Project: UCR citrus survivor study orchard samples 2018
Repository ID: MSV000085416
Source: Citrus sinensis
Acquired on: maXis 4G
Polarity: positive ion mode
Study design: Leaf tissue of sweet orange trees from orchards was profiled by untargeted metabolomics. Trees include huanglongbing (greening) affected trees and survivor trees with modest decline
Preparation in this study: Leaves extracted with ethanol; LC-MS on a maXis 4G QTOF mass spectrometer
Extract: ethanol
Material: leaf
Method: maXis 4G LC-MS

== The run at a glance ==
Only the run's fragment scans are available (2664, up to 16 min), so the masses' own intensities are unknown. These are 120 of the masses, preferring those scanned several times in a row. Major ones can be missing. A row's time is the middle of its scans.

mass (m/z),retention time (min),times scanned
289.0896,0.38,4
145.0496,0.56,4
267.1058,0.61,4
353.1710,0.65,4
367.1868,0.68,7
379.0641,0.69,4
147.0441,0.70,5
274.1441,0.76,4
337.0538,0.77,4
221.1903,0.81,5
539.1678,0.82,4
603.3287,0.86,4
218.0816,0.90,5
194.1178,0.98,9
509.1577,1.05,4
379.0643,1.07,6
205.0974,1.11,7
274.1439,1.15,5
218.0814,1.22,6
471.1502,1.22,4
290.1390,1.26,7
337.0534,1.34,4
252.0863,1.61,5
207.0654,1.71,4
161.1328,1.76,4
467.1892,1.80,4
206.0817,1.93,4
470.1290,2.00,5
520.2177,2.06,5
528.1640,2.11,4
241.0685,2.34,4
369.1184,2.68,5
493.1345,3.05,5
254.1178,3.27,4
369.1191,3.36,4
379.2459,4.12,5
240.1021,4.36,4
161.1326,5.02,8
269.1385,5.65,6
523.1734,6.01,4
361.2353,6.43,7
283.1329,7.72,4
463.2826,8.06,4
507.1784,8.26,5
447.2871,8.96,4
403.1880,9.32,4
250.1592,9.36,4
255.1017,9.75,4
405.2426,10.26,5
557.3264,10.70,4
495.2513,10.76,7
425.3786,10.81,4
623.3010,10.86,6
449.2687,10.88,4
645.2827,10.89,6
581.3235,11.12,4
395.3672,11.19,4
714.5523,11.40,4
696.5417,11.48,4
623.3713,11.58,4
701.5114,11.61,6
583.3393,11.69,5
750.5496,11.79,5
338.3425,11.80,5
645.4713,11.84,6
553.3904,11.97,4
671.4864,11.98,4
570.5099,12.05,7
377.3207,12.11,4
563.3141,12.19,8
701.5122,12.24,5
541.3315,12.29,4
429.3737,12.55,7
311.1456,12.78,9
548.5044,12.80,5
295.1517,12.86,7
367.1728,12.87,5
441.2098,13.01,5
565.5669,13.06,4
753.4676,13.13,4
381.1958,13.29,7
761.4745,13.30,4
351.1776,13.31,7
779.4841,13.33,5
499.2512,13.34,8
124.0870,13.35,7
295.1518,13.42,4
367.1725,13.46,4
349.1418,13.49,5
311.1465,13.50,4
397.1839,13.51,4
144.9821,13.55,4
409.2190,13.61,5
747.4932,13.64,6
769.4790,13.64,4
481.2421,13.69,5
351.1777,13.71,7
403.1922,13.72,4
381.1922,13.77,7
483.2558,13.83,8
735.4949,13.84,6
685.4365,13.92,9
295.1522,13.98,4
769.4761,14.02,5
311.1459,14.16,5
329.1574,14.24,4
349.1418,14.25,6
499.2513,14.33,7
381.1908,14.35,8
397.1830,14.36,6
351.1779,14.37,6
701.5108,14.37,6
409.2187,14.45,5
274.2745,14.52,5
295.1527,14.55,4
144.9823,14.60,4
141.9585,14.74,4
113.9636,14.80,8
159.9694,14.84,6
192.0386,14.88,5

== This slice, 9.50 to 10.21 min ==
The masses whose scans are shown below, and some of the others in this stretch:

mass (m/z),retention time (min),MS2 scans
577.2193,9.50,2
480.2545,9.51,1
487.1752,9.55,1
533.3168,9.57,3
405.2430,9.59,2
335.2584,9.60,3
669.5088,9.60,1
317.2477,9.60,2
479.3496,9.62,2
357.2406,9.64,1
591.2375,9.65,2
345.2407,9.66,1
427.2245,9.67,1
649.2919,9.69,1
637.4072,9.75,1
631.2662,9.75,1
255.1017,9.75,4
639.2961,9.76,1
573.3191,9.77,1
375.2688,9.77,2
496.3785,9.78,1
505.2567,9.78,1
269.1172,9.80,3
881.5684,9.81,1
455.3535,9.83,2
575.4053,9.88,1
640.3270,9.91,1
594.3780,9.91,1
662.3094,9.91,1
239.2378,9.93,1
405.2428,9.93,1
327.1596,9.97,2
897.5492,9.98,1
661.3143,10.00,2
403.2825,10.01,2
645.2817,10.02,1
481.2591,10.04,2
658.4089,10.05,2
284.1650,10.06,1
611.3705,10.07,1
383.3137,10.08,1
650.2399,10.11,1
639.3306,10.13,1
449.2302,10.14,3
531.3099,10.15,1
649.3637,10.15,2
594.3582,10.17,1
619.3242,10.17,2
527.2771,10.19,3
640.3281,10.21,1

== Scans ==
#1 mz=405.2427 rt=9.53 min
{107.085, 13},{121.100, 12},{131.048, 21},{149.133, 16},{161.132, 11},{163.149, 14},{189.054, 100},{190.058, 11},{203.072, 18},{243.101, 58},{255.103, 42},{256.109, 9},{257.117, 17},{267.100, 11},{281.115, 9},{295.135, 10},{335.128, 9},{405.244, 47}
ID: Low-mass fragments fit 149.133 C11H17+, 121.100 C9H13+.

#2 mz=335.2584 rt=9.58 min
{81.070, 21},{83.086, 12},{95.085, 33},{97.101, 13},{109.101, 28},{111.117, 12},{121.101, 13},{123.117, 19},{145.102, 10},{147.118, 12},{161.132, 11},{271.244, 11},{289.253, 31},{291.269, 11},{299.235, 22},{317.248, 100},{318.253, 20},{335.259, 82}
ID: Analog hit: 5-[(8aS)-2,5,5,8a-tetramethyl-3-oxo-4a,6,7,8-tetrahydro-4H-naphthalen-1-yl]-3-methylpentanoic acid | CC(CC=C1C(C)C(=O)CC2C(C)(C)CCCC12C)CC(=O)O | [M+H]+ | delta +14.0157 | +CH2. So [M+H]+ of C21H34O3. The formula is firmer than the structure.
Peak formulas, by exact mass:
  335.259 = C21H35O3+ (precursor)
  317.248 = C21H33O2+ loss of H2O
  289.253 = C20H33O+ loss of CH2O2
  161.132 = C12H17+
  147.118 = C11H15+
  123.117 = C9H15+
  121.101 = C9H13+
  111.117 = C8H15+
  109.101 = C8H13+
  97.101 = C7H13+
  95.085 = C7H11+
  83.086 = C6H11+
  81.070 = C6H9+

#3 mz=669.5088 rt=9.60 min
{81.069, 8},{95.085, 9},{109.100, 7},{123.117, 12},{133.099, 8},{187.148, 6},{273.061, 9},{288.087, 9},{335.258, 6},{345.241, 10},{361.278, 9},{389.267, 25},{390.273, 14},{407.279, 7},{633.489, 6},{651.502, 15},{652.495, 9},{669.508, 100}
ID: Appears at about the same time as scan 2, and together they fit one molecule, C21H34O3, as [M+H]+ there and [2M+H]+ here. So this ion is probably C42H69O6+.
Peak formulas, by exact mass:
  669.508 = C42H69O6+ (precursor)
  633.489 = C42H65O4+ loss of 2 H2O
  407.279 = C24H39O5+
  389.267 = C24H37O4+
  345.241 = C22H33O3+
  335.258 = C21H35O3+
  187.148 = C14H19+
  123.117 = C9H15+
  109.100 = C8H13+
  95.085 = C7H11+
  81.069 = C6H9+

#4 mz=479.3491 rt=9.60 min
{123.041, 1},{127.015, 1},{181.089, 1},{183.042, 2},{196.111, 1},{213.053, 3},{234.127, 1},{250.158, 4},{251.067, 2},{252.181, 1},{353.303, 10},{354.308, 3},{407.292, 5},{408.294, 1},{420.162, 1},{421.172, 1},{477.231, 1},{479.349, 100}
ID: Best ion formula, uncertain: C30H48NaO3+. A better scan would help confirm this. (p = 0.78).
Peak formulas, by exact mass:
  479.349 = C30H48NaO3+ (precursor)
  407.292 = C26H40NaO2+ loss of C4H8O
  353.303 = C20H42NaO3+
  183.042 = C10H8NaO2+
  127.015 = C7H4NaO+
  123.041 = C5H8NaO2+
Ranked candidates for C30H48O3 [M+Na]+:
  0.07 Testosterone undecanoate, CCCCCCCCCCC(=O)OC1CCC2C3CCC4=CC(=O)CCC4(C)C3CCC12C
  0.05 Nandrolone laurate, CCCCCCCCCCCC(=O)OC1CCC2C3CCC4=CC(=O)CCC4C3CCC12C
  0.88 something else

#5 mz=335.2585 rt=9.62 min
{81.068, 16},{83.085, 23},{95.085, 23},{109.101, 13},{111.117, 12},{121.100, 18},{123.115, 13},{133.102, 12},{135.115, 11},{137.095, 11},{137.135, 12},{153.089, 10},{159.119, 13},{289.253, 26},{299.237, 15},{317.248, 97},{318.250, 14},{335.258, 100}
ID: Ion formula C21H35O3+; adduct and structure open. (p = 0.99).
Peak formulas, by exact mass:
  335.258 = C21H35O3+ (precursor)
  317.248 = C21H33O2+ loss of H2O
  299.237 = C21H31O+ loss of 2 H2O
  289.253 = C20H33O+ loss of CH2O2
  133.102 = C10H13+
  121.100 = C9H13+
  111.117 = C8H15+
  109.101 = C8H13+
  95.085 = C7H11+
  83.085 = C6H11+

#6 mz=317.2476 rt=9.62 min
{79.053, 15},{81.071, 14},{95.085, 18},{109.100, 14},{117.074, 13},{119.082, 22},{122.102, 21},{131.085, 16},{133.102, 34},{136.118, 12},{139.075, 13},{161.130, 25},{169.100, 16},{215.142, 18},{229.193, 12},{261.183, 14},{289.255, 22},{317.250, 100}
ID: Low-mass fragments fit 133.102 C10H13+, 131.085 C10H11+, 95.085 C7H11+.

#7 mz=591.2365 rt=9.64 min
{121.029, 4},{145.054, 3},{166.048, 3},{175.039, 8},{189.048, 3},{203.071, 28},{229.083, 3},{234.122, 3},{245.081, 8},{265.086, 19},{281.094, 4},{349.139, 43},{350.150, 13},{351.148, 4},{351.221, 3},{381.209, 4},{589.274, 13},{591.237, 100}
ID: Best ion formula, uncertain: C35H36NaO7+. (p = 0.68).
Peak formulas, by exact mass:
  591.237 = C35H36NaO7+ (precursor)
  350.150 = C22H22O4+•
  281.094 = C19H14NaO+
  265.086 = C17H13O3+
  245.081 = C14H13O4+
  229.083 = C12H14NaO3+
  203.071 = C12H11O3+
  175.039 = C10H7O3+
  121.029 = C7H5O2+

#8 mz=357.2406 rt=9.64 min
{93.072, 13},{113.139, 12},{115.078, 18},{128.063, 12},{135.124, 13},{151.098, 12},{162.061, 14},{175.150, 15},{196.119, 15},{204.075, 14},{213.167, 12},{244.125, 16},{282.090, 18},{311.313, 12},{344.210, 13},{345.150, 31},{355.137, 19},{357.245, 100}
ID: Appears at about the same time as scan 2, and the two masses fit one molecule, C21H34O3, as [M+H]+ there and [M+Na]+ here. Without that clue: Low-mass fragments fit 151.098 C7H11N4+.

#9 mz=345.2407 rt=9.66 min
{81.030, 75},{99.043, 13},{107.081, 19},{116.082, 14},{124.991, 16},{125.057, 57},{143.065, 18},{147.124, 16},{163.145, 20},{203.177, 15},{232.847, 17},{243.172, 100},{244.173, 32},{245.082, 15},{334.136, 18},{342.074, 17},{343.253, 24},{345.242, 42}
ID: Best ion formula, uncertain: C20H34NaO3+.

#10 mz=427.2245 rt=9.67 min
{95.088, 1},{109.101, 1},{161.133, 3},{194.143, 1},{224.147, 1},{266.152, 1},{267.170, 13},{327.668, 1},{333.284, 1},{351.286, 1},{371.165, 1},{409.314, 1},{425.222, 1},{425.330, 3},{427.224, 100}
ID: Low-mass fragments fit 161.133 C12H17+, 109.101 C8H13+.

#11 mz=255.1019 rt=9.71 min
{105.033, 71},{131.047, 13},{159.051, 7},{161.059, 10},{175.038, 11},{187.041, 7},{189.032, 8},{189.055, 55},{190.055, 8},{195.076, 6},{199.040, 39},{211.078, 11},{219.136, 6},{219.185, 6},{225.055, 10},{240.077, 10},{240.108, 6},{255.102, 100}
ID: Ion formula C16H15O3+; adduct and structure open. (p = 1.00).
Peak formulas, by exact mass:
  255.102 = C16H15O3+ (precursor)
  240.077 = C15H12O3+•
  225.055 = C14H9O3+ loss of C2H6
  199.040 = C12H7O3+ loss of C4H8
  189.055 = C11H9O3+ loss of C5H6
  175.038 = C10H7O3+ loss of C6H8
  105.033 = C7H5O+
Ranked candidates for C16H14O3 [M+H]+:
  0.34 3-(alpha,alpha-dimethylallyl)psoralen, C=CC(C)(C)c1cc2cc3ccoc3cc2oc1=O
  0.09 Ketoprofen, CC(C(=O)O)c1cccc(C(=O)c2ccccc2)c1
  0.57 something else

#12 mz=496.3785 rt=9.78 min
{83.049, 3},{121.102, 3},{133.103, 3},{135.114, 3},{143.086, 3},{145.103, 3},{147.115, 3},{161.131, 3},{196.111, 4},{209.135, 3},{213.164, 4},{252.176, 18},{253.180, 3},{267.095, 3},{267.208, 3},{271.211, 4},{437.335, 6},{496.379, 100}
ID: Best ion formula, uncertain: C32H50NO3+. A better scan would help confirm this.

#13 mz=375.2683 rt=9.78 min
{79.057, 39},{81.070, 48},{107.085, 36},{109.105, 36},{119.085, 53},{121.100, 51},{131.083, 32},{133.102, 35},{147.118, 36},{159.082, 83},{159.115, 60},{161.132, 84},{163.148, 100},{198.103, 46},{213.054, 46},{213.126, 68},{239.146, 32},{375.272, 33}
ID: Low-mass fragments fit 163.148 C12H19+, 161.132 C12H17+, 133.102 C10H13+, 119.085 C9H11+, 107.085 C8H11+, 81.070 C6H9+.

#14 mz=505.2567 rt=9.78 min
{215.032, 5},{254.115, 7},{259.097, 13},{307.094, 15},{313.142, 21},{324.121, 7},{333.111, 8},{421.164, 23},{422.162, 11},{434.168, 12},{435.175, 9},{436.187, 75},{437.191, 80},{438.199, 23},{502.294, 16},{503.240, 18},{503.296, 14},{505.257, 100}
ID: Best ion formula, uncertain: C29H38NaO6+.

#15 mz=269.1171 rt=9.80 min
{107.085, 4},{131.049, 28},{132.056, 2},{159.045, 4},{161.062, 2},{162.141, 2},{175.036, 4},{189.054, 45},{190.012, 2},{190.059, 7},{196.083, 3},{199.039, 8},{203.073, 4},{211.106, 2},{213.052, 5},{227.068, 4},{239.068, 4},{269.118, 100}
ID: Best ion formula, uncertain: C17H17O3+. A better scan would help confirm this. (p = 0.85).
Peak formulas, by exact mass:
  269.118 = C17H17O3+ (precursor)
  199.039 = C12H7O3+ loss of C5H10
  189.054 = C11H9O3+ loss of C6H8
  131.049 = C9H7O+
  107.085 = C8H11+

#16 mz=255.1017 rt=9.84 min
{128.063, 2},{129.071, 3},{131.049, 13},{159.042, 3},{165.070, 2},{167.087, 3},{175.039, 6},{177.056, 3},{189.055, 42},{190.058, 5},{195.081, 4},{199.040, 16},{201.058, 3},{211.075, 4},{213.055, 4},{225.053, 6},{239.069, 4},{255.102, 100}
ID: Ion formula C16H15O3+; adduct and structure open. (p = 1.00).
Peak formulas, by exact mass:
  255.102 = C16H15O3+ (precursor)
  239.069 = C15H11O3+ loss of CH4
  213.055 = C13H9O3+ loss of C3H6
  211.075 = C14H11O2+ loss of C2H4O
  199.040 = C12H7O3+ loss of C4H8
  195.081 = C14H11O+ loss of C2H4O2
  189.055 = C11H9O3+ loss of C5H6
  175.039 = C10H7O3+ loss of C6H8
  165.070 = C13H9+ loss of C3H6O3
  131.049 = C9H7O+
  129.071 = C10H9+

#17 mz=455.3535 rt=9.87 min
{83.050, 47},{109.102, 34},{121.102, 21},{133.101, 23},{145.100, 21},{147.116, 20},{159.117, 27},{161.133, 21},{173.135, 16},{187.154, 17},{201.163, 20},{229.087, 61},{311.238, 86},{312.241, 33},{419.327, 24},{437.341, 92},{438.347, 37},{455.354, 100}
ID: Likely formula C30H46O3 ([M+H]+, ion C30H47O3+). (p = 0.80).
Peak formulas, by exact mass:
  455.354 = C30H47O3+ (precursor)
  437.341 = C30H45O2+ loss of H2O
  311.238 = C22H31O+
  229.087 = C14H13O3+
  201.163 = C15H21+
  161.133 = C12H17+
  159.117 = C12H15+
  147.116 = C11H15+
  133.101 = C10H13+
  121.102 = C9H13+
  83.050 = C5H7O+

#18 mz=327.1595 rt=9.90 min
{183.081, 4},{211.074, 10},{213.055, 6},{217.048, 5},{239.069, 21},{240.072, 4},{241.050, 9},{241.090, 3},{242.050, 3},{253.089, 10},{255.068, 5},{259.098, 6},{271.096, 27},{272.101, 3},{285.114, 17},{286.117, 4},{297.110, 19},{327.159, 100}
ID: Ion formula C20H23O4+; adduct and structure open. A better scan would help confirm this.

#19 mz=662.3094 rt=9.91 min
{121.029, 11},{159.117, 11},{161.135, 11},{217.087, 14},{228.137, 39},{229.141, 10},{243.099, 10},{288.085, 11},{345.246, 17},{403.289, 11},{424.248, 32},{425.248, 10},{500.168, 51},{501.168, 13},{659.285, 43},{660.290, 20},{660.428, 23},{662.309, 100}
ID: Low-mass fragments fit 159.117 C12H15+.

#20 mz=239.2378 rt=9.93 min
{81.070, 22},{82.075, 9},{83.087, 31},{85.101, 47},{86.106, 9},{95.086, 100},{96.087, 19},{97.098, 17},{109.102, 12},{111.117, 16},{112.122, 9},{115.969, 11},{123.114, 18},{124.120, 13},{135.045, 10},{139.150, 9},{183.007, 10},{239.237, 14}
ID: Likely formula C16H32O2 ([M+H-H2O]+, ion C16H31O+). A better scan would help confirm this. (p = 0.85).
Peak formulas, by exact mass:
  239.237 = C16H31O+ (precursor)
  111.117 = C8H15+
  109.102 = C8H13+
  95.086 = C7H11+
  85.101 = C6H13+
  81.070 = C6H9+
Ranked candidates for C16H32O2 [M+H-H2O]+:
  0.42 Palmitic acid, CCCCCCCCCCCCCCCC(=O)O
  0.03 2,3-dimethyltetradecanoic acid, CCCCCCCCCCCC(C)C(C)C(=O)O
  0.55 something else

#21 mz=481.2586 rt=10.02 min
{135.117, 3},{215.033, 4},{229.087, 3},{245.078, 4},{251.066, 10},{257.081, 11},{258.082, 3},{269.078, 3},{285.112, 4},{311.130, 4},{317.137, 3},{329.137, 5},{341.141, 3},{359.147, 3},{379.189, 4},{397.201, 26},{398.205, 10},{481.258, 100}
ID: Low-mass fragments fit 135.117 C10H15+.

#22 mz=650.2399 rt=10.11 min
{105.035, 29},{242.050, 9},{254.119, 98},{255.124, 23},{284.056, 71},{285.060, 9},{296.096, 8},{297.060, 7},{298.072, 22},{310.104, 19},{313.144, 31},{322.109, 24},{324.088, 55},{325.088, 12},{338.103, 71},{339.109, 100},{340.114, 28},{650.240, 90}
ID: Best ion formula, uncertain: C38H36NO9+. A better scan would help confirm this. (p = 0.83).
Peak formulas, by exact mass:
  650.240 = C38H36NO9+ (precursor)
  339.109 = C19H17NO5+•
  338.103 = C19H16NO5+
  313.144 = C19H21O4+
  310.104 = C15H18O7+•
  298.072 = C16H12NO5+
  297.060 = C13H13O8+
  296.096 = C10H18NO9+
  284.056 = C15H10NO5+
  242.050 = C6H12NO9+

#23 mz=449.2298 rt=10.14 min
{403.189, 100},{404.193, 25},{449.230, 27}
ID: Likely formula C26H34O5 ([M+Na]+, ion C26H34NaO5+). (p = 0.82).
Peak formulas, by exact mass:
  449.230 = C26H34NaO5+ (precursor)
  403.189 = C24H28NaO4+ loss of C2H6O

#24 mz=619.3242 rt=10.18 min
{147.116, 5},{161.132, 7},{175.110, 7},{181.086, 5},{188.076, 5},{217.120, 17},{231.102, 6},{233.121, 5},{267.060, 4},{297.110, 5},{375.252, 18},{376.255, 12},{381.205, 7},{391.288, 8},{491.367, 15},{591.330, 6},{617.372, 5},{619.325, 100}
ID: Mass differences fit CO to 591.330. Low-mass fragments fit 161.132 C12H17+.

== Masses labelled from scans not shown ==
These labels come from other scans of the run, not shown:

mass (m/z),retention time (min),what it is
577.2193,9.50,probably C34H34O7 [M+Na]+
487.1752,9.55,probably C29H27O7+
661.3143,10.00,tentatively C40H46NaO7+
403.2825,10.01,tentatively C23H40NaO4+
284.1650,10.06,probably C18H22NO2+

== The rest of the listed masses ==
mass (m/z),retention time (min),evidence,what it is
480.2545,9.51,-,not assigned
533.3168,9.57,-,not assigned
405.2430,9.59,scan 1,not assigned
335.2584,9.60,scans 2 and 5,probably C21H34O3 [M+H]+
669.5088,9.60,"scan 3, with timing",probably [2M+H]+ of the molecule that gives 335.2584 (C21H34O3)
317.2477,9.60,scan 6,not assigned
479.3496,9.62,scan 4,tentatively C30H48NaO3+
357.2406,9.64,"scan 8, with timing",probably [M+Na]+ of the molecule that gives 335.2584 (C21H34O3)
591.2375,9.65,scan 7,tentatively C35H36NaO7+
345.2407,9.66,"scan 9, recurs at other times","tentatively C20H34NaO3+ (perhaps background, or a peak's tail)"
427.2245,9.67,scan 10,not assigned
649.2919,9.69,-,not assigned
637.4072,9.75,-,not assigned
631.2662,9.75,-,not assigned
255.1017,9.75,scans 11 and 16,C16H15O3+
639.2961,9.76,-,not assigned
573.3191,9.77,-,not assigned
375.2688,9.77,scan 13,not assigned
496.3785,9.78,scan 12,tentatively C32H50NO3+
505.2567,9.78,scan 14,tentatively C29H38NaO6+
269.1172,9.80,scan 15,tentatively C17H17O3+
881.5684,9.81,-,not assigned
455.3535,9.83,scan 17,probably C30H46O3 [M+H]+
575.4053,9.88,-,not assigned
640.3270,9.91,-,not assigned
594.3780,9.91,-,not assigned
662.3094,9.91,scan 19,not assigned
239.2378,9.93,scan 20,probably C16H32O2 [M+H-H2O]+
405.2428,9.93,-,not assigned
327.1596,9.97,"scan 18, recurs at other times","probably C20H23O4+ (perhaps background, or a peak's tail)"
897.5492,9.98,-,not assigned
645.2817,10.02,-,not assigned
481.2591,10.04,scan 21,not assigned
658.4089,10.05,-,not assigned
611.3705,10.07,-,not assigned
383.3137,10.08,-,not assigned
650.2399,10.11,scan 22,tentatively C38H36NO9+
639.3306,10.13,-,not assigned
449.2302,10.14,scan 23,probably C26H34O5 [M+Na]+
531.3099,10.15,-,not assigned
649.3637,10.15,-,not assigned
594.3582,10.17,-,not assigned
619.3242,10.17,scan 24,not assigned
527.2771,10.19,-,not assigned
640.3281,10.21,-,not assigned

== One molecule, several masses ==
- At 9.60 min, 3 masses probably come from one molecule, C21H34O3: 335.2584 [M+H]+, 357.2406 [M+Na]+ and 669.5088 [2M+H]+.